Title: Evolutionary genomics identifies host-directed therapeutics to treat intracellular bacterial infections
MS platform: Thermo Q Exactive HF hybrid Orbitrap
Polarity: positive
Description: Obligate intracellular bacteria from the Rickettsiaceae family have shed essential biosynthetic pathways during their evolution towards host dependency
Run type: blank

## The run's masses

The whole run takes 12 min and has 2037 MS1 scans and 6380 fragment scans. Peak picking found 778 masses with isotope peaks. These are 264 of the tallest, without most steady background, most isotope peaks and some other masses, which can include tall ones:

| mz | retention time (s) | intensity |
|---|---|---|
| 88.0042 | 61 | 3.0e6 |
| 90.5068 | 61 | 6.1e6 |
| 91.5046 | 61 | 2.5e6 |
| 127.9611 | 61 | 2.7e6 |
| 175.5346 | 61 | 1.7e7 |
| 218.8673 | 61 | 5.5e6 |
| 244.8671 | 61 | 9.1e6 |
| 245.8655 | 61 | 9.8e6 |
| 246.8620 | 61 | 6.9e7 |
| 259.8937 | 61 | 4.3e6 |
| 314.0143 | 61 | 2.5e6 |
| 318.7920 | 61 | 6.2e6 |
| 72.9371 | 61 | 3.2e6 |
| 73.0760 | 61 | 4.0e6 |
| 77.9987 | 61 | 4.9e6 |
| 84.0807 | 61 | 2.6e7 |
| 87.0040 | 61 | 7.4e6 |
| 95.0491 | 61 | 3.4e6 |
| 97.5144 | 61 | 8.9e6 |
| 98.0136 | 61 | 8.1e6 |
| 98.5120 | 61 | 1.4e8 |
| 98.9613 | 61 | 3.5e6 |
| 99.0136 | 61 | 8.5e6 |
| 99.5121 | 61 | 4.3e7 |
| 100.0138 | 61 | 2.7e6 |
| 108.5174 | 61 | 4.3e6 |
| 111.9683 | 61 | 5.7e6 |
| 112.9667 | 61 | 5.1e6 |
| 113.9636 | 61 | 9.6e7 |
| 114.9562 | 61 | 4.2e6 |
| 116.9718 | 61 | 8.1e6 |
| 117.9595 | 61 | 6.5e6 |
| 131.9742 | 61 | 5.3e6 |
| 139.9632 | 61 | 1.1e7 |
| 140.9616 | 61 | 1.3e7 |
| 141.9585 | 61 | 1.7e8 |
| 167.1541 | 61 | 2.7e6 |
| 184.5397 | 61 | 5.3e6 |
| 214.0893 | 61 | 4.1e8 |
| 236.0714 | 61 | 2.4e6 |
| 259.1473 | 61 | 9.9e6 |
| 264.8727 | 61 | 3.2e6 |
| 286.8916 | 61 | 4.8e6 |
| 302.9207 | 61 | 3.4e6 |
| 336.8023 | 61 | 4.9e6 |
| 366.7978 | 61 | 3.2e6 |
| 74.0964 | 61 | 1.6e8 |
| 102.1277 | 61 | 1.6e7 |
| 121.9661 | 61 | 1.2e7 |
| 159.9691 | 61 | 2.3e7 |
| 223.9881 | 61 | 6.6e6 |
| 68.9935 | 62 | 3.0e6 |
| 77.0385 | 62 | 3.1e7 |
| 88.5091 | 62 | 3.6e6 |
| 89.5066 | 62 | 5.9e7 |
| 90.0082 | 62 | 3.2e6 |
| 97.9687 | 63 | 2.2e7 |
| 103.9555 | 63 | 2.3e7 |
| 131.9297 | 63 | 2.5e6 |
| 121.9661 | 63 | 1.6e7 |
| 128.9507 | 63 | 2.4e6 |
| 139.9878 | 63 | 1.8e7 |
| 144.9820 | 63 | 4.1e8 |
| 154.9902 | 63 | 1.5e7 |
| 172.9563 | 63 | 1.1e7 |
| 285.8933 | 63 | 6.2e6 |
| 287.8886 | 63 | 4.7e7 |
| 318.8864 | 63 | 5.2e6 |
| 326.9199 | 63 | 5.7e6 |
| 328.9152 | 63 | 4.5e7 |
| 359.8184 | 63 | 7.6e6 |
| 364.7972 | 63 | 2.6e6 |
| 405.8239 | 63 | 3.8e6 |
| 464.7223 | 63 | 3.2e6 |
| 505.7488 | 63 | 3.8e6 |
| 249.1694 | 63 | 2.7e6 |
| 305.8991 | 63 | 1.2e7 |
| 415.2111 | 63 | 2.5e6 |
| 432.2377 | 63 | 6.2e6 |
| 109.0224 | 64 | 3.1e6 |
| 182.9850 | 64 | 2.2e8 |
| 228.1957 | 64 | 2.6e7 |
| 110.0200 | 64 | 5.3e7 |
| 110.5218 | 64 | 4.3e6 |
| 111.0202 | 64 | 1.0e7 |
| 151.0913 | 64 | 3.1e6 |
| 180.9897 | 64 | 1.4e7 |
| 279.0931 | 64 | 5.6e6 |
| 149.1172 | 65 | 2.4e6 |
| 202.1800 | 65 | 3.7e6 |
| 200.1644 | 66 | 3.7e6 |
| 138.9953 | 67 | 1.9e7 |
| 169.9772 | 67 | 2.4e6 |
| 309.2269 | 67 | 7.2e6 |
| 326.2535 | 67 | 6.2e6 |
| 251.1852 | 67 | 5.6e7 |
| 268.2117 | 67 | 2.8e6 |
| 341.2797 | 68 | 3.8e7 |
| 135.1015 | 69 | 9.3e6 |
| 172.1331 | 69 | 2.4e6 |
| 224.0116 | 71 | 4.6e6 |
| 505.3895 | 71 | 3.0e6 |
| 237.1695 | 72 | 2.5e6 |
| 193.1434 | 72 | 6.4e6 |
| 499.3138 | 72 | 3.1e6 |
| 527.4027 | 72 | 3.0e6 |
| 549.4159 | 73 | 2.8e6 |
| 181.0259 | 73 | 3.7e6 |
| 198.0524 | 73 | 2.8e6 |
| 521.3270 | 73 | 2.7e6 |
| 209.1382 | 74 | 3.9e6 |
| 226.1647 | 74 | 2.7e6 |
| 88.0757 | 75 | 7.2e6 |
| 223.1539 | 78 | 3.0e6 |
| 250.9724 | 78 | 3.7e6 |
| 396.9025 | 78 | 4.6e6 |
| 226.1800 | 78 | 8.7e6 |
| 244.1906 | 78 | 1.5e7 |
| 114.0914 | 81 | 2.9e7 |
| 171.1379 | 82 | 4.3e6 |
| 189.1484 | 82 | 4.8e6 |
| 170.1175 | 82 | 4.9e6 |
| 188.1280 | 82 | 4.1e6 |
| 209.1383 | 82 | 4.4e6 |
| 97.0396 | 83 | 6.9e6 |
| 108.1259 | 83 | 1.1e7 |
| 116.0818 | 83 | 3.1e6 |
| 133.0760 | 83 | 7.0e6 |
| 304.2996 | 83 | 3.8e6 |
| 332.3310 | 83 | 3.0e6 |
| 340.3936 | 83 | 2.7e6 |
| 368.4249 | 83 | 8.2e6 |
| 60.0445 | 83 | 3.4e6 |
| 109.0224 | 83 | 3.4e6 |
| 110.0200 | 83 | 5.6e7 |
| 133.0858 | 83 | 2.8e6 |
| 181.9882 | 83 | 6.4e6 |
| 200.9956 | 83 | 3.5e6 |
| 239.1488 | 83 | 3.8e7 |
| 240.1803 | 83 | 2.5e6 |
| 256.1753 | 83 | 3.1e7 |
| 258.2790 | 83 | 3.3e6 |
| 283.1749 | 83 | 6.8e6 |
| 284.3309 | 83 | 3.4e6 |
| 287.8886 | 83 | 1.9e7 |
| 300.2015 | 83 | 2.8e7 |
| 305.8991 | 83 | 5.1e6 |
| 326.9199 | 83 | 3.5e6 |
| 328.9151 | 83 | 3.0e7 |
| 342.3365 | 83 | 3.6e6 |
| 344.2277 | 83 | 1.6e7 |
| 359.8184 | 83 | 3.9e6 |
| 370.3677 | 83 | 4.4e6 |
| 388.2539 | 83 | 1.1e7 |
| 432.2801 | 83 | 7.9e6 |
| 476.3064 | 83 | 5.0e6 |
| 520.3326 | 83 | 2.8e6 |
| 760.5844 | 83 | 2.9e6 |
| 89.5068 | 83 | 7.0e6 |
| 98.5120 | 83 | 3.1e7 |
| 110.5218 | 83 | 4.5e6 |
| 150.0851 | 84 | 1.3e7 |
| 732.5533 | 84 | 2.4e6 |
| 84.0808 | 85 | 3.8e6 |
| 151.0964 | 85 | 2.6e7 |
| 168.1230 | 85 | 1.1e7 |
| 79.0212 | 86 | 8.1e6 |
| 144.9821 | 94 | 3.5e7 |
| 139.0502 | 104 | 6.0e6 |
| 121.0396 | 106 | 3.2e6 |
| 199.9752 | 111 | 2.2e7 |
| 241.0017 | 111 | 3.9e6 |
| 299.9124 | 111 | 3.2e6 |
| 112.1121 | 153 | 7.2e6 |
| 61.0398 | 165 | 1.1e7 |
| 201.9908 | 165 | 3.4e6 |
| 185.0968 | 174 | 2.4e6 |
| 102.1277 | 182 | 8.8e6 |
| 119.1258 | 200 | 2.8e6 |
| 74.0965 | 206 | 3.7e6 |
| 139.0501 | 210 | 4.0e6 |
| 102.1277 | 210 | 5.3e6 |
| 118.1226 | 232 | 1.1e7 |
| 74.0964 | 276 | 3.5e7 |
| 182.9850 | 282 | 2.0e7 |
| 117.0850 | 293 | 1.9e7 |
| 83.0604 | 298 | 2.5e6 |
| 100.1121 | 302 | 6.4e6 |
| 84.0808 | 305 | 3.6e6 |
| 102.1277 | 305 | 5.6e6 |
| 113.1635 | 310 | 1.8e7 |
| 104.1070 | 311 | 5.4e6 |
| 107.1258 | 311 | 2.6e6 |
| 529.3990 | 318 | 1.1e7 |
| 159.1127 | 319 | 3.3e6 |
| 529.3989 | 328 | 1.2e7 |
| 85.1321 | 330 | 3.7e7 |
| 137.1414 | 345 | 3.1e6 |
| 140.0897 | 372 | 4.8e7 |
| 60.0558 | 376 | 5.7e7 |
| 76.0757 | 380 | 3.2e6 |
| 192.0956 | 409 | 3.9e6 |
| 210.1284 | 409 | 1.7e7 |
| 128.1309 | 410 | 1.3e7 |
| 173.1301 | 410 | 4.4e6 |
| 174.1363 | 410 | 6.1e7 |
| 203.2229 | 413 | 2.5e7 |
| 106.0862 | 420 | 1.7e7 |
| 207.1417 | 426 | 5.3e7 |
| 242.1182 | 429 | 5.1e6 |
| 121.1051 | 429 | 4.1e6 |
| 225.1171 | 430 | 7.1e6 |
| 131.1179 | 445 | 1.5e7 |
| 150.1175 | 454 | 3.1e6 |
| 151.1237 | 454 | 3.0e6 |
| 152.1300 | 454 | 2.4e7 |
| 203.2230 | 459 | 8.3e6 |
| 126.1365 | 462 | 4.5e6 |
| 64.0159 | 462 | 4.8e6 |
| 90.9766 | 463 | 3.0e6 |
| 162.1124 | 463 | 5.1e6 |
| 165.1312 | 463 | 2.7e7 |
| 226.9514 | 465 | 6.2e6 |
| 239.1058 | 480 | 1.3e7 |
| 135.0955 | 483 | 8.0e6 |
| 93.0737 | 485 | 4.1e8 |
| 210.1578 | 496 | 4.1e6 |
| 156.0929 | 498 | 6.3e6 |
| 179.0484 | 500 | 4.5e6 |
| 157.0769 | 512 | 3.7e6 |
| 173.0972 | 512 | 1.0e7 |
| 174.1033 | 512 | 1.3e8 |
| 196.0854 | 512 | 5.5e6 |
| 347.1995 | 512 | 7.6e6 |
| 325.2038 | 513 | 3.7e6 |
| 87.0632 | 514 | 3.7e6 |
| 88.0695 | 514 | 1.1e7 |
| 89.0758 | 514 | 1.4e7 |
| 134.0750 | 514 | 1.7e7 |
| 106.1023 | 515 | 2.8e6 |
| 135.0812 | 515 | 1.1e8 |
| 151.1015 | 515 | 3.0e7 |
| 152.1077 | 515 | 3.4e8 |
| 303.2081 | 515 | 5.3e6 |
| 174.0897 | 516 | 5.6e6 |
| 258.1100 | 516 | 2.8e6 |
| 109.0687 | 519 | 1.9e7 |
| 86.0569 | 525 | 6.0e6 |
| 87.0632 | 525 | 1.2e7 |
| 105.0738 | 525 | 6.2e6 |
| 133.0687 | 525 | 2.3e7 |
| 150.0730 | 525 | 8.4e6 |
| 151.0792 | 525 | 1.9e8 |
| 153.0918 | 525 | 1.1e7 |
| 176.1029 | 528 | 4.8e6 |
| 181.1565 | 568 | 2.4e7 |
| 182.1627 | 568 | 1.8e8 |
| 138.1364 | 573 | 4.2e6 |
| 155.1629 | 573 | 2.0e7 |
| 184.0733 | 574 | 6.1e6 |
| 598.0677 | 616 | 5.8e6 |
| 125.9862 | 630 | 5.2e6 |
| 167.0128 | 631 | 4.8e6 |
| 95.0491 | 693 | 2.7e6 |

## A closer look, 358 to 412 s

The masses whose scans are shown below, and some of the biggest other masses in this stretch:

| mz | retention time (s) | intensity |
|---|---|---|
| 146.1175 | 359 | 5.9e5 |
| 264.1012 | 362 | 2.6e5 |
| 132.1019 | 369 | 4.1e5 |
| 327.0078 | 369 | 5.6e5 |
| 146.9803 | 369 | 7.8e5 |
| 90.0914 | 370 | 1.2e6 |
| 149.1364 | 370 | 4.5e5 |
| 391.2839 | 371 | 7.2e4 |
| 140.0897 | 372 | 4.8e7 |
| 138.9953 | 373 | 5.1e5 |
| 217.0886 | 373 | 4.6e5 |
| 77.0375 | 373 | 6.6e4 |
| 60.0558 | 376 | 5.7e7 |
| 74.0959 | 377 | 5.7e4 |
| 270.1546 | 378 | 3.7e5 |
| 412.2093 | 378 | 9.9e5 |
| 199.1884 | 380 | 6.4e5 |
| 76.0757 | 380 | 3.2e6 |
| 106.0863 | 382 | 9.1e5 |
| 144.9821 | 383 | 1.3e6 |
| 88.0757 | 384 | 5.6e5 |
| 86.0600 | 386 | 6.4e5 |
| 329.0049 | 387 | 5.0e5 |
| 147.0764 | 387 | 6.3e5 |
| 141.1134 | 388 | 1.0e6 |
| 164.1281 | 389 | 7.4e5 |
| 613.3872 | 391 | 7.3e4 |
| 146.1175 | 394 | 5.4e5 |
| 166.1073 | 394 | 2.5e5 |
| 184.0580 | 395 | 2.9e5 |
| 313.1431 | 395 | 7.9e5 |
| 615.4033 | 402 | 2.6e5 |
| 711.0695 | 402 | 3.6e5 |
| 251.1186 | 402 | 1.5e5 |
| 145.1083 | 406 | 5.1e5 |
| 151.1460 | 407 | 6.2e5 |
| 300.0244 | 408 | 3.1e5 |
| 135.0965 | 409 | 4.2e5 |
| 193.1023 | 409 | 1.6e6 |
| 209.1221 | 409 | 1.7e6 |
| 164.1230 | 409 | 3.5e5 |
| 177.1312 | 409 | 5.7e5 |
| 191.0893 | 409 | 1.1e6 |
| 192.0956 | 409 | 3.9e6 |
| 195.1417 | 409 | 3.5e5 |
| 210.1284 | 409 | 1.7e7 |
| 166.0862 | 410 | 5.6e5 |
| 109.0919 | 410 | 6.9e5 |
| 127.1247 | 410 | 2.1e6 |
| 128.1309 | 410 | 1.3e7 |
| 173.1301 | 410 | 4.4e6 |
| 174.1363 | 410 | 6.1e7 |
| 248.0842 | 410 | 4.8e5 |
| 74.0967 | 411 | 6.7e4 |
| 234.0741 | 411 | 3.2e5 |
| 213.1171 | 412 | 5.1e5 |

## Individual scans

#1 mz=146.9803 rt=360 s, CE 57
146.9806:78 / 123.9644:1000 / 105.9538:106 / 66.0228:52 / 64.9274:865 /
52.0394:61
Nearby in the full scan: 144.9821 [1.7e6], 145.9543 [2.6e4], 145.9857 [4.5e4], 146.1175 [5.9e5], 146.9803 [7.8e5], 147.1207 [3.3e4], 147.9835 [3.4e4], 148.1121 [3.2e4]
Reads as inorganic or metal-containing ion.

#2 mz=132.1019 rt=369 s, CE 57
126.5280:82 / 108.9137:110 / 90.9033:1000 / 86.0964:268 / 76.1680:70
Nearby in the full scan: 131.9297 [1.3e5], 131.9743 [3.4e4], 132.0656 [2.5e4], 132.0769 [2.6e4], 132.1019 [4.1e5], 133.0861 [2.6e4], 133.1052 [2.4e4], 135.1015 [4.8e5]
Likely formula C6H13NO2 ([M+H]+, ion C6H14NO2+). Some main peaks are unassigned, so the spectrum may be mixed.

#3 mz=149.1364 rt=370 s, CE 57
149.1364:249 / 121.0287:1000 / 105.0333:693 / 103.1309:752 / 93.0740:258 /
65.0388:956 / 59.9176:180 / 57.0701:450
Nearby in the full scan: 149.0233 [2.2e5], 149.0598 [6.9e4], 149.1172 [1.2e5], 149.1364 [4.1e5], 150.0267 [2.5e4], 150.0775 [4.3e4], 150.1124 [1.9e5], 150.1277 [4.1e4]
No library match. Formula: undetermined. Mass differences fit CH2O2 to 103.1309, C4H8 to 93.0740.

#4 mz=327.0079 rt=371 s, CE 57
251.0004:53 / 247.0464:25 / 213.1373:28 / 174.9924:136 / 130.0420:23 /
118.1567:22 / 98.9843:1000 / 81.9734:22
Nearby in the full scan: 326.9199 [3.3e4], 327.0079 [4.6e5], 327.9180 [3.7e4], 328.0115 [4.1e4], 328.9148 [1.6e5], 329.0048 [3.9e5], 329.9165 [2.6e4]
Tentative composition C9H19Cl3O4P+.

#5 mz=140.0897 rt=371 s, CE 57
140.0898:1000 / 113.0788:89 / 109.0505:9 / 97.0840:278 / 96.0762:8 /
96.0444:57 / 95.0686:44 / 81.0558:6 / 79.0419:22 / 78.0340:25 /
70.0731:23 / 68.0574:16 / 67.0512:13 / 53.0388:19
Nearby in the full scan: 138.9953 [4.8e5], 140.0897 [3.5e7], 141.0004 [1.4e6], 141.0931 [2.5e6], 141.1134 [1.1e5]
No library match. Formula: undetermined. Mass differences fit HCN to 113.0788, HNCO to 97.0840, CH3NO to 95.0686.

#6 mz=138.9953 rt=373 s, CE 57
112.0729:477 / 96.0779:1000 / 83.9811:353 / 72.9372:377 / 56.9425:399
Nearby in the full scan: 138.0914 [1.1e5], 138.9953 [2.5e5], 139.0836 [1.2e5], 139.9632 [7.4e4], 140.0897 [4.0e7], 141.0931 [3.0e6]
Reads as inorganic or metal-containing ion. A better scan would help confirm this.

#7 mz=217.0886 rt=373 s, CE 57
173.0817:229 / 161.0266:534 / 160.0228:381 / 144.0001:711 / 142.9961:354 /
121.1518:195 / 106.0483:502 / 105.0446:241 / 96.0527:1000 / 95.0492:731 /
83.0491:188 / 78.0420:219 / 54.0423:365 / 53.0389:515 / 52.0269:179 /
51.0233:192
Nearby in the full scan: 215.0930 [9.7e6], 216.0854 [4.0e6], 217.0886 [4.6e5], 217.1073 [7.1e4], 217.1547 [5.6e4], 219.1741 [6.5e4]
Likely magnesium adduct ion: MgC4H16N3O4Na+.

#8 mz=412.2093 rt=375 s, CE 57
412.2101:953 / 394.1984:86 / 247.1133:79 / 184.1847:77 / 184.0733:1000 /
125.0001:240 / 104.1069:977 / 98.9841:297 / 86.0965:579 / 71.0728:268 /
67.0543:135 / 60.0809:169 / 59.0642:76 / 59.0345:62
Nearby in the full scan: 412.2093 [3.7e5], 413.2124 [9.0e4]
Tentatively the lipid LPC 9:1;O (C17H34NO8P, [M+H]+).
Assigned peaks:
412.2101 C17H35NO8P+ (precursor)
394.1984 C17H33NO7P+ (H2O lost)
184.0733 C5H15NO4P+
125.0001 C2H6O4P+
104.1069 C5H14NO+
98.9841 H4O4P+
86.0965 C5H12N+
67.0543 C5H7+
60.0809 C3H10N+

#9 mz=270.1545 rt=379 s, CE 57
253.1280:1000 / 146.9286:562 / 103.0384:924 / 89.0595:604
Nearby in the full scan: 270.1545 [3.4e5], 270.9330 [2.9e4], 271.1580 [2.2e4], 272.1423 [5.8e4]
Tentative composition C10H24NO7+.
Assigned peaks:
253.1280 C10H21O7+ (NH3 lost)
103.0384 C4H7O3+
89.0595 C4H9O2+

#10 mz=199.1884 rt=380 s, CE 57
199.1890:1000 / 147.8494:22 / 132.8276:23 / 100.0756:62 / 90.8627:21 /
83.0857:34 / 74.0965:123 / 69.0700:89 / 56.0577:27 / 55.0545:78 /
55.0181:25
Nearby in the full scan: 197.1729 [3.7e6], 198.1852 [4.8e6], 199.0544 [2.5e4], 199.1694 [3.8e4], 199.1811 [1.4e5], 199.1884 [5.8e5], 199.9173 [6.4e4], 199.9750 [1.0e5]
[M+H]+ of C12H23NO; best candidate, uncertain: Azacyclotridecan-2-one, O=C1CCCCCCCCCCCN1. The selected precursor is its M+1 isotope peak.

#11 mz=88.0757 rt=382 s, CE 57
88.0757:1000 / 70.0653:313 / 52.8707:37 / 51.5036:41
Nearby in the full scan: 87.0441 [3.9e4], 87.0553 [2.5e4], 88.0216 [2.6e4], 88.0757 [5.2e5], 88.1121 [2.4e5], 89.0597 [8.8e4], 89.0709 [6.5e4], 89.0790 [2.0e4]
Likely formula C4H9NO ([M+H]+, ion C4H10NO+). A better scan would help confirm this.
Possible structures for C4H9NO [M+H]+ (probability):
14% Isobutyramide, CC(C)C(N)=O
4% 2-(1-Aziridinyl)ethanol, OCCN1CC1
3% pyrrolidin-3-ol, OC1CCNC1
79% none of these
Assigned peaks:
88.0757 C4H10NO+ (precursor)
70.0653 C4H8N+ (H2O lost)

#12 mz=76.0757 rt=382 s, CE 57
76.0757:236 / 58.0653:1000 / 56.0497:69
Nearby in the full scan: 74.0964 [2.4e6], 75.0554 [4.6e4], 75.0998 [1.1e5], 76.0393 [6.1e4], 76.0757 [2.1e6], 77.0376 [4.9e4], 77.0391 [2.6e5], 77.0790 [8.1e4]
Likely N-Methylethanolamine, CNCCO (C3H9NO, [M+H]+). Class: Organonitrogen compounds.
Possible structures for C3H9NO [M+H]+ (probability):
74% N-Methylethanolamine, CNCCO
4% Trimethylamine N-oxide, C[N+](C)(C)[O-]
22% none of these
Assigned peaks:
76.0757 C3H10NO+ (precursor)
58.0653 C3H8N+ (H2O lost)

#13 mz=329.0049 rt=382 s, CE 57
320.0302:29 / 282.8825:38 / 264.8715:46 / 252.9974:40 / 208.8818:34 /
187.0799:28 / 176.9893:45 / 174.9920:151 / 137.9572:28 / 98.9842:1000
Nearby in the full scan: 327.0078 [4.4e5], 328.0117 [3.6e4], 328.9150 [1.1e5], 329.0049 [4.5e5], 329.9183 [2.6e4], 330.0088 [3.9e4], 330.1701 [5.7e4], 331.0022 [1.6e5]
Tentative composition C9H19Cl3O4P+. The selected precursor is its M+2 isotope peak.

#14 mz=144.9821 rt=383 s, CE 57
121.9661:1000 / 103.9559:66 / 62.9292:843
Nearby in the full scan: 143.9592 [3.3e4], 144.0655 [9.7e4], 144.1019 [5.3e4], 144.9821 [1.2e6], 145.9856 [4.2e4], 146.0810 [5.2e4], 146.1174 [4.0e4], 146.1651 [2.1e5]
Reads as inorganic or metal-containing ion.

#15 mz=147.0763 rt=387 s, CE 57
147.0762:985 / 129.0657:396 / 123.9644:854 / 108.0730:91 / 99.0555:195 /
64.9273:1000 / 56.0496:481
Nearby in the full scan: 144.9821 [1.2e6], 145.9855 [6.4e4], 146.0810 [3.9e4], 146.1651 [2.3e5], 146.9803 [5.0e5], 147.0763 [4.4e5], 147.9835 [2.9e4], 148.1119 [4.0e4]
Likely formula C5H10N2O3 ([M+H]+, ion C5H11N2O3+). The spectrum may be mixed.

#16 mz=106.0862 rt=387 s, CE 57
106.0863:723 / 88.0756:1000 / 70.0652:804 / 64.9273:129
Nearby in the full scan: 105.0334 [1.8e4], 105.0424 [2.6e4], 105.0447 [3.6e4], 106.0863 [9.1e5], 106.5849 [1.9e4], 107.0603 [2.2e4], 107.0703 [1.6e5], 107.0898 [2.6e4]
Likely Diethanolamine, OCCNCCO (C4H11NO2, [M+H]+). Class: Organonitrogen compounds.
Possible structures for C4H11NO2 [M+H]+ (probability):
87% Diethanolamine, OCCNCCO
13% none of these
Assigned peaks:
106.0863 C4H12NO2+ (precursor)
88.0756 C4H10NO+ (H2O lost)
70.0652 C4H8N+ (2 H2O lost)

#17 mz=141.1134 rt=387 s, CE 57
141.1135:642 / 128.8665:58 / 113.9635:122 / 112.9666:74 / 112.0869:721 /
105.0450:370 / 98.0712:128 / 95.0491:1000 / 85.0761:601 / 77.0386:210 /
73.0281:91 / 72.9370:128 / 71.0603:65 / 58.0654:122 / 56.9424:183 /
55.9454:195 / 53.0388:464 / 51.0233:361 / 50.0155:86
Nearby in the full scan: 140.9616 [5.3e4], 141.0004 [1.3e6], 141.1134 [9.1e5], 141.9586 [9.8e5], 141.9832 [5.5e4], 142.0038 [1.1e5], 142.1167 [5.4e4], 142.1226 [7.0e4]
[M+H]+ of C6H12N4; best candidate, uncertain: Methenamine, C1N2CN3CN1CN(C2)C3. Class: Diazinanes. The spectrum may be mixed.
Possible structures for C6H12N4 [M+H]+ (probability):
60% Methenamine, C1N2CN3CN1CN(C2)C3
16% 1,3,5,7-tetrazatricyclo[5.1.1.13,5]decane, C1N2CN1CN1CN(C1)C2
4% 1,2,3,4,5,6,7,8-octahydropyrazino[2,3-b]pyrazine, C1CNC2=C(N1)NCCN2
20% none of these
Assigned peaks:
141.1135 C6H13N4+ (precursor)
112.0869 C5H10N3+ (CH3N lost)
98.0712 C4H8N3+ (C2H5N lost)
85.0761 C4H9N2+ (C2H4N2 lost)
71.0603 C3H7N2+ (C3H6N2 lost)
58.0654 C3H8N+ (C3H5N3 lost)
53.0388 C4H5+ (C2H8N4 lost)
51.0233 C4H3+ (C2H10N4 lost)

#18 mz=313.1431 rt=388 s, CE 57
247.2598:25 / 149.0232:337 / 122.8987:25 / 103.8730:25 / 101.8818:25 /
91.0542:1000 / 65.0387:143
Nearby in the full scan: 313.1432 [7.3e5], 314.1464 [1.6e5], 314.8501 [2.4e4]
Likely Benzyl butyl phthalate, CCCCOC(=O)c1ccccc1C(=O)OCc1ccccc1 or a close isomer (C19H20O4, [M+H]+). Class: Benzene and substituted derivatives.
Assigned peaks:
149.0232 C8H5O3+
91.0542 C7H7+
65.0387 C5H5+

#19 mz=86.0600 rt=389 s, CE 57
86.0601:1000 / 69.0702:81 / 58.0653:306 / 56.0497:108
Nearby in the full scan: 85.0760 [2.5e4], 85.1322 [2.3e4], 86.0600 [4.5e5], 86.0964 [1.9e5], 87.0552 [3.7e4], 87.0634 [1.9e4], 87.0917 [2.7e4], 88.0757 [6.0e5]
Composition C4H8NO+; not identified further.
Assigned peaks:
86.0601 C4H8NO+ (precursor)
58.0653 C3H8N+ (CO lost)
56.0497 C3H6N+ (CH2O lost)

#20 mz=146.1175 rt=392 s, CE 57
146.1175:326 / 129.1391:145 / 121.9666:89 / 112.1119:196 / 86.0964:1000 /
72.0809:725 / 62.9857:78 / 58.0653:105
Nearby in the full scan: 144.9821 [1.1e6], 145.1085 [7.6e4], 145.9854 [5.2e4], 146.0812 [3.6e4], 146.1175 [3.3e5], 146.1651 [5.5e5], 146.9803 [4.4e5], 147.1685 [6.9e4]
Composition C7H16NO2+; not identified further.
Assigned peaks:
146.1175 C7H16NO2+ (precursor)
86.0964 C5H12N+ (C2H4O2 lost)
72.0809 C4H10N+ (C3H6O2 lost)
58.0653 C3H8N+ (C4H8O2 lost)

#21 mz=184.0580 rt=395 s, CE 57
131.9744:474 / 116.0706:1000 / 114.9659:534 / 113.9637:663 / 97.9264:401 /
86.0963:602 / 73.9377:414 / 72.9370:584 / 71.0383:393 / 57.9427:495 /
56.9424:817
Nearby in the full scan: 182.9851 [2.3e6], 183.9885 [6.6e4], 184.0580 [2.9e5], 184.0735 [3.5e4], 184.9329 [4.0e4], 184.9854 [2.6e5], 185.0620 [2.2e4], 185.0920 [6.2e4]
Composition C6H11NNaO4+; not identified further. Another ion of the same compound would help confirm this. Some main peaks are unassigned, so the spectrum may be mixed.

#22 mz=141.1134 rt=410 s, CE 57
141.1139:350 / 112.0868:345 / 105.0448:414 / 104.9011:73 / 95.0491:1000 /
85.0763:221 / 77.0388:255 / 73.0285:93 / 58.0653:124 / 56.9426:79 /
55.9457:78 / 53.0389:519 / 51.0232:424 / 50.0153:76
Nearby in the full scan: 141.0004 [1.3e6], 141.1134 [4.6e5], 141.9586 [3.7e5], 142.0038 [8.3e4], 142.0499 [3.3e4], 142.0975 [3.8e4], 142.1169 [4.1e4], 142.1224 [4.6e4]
Composition C6H13N4+; not identified further. The spectrum may be mixed.

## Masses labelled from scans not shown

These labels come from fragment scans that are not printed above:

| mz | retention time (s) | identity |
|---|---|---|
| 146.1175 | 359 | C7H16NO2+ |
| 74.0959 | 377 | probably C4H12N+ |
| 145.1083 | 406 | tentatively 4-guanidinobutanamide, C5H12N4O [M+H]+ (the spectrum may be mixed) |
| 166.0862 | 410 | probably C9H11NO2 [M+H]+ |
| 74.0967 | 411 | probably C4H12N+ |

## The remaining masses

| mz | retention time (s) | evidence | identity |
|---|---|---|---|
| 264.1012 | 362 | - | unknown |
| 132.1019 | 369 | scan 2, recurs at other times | probably C6H13NO2 [M+H]+ (the spectrum may be mixed) (perhaps background, or a peak's tail) |
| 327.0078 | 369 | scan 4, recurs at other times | tentatively C9H19Cl3O4P+ (perhaps background, or a peak's tail) |
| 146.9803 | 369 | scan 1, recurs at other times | probably an inorganic or metal-containing ion (perhaps background, or a peak's tail) |
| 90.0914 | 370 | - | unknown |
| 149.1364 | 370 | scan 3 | unknown |
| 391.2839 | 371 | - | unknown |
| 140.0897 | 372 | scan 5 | unknown |
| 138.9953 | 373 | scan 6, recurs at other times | probably an inorganic or metal-containing ion (perhaps background, or a peak's tail) |
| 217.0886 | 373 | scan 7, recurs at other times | probably a magnesium adduct ion (perhaps background, or a peak's tail) |
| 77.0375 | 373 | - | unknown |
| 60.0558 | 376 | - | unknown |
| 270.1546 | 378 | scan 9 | tentatively C10H24NO7+ |
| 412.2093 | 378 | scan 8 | tentatively LPC 9:1;O, C17H34NO8P [M+H]+ |
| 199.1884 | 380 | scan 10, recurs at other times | perhaps an isotope peak of C12H24NO+ (perhaps background, or a peak's tail) |
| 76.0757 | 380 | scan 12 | likely N-Methylethanolamine, C3H9NO [M+H]+ |
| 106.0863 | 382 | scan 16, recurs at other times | likely Diethanolamine, C4H11NO2 [M+H]+, usually a lab contaminant (perhaps background, or a peak's tail) |
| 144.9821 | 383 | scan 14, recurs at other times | probably an inorganic or metal-containing ion (perhaps background, or a peak's tail) |
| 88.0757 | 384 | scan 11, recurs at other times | probably C4H9NO [M+H]+ (perhaps background, or a peak's tail) |
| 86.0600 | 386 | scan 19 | C4H8NO+ |
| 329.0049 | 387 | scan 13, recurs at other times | perhaps an isotope peak of C9H19Cl3O4P+ (perhaps background, or a peak's tail) |
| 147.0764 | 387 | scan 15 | probably C5H10N2O3 [M+H]+ (the spectrum may be mixed) |
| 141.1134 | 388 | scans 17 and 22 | tentatively Methenamine, C6H12N4 [M+H]+ (the spectrum may be mixed), usually a lab contaminant |
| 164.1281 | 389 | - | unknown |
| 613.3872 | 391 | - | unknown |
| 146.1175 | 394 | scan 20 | C7H16NO2+ |
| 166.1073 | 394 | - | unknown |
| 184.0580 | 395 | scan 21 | probably C6H11NNaO4+ (the spectrum may be mixed) |
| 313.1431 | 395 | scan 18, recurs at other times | likely Benzyl butyl phthalate or an isomer, C19H20O4 [M+H]+, usually a lab contaminant (perhaps background, or a peak's tail) |
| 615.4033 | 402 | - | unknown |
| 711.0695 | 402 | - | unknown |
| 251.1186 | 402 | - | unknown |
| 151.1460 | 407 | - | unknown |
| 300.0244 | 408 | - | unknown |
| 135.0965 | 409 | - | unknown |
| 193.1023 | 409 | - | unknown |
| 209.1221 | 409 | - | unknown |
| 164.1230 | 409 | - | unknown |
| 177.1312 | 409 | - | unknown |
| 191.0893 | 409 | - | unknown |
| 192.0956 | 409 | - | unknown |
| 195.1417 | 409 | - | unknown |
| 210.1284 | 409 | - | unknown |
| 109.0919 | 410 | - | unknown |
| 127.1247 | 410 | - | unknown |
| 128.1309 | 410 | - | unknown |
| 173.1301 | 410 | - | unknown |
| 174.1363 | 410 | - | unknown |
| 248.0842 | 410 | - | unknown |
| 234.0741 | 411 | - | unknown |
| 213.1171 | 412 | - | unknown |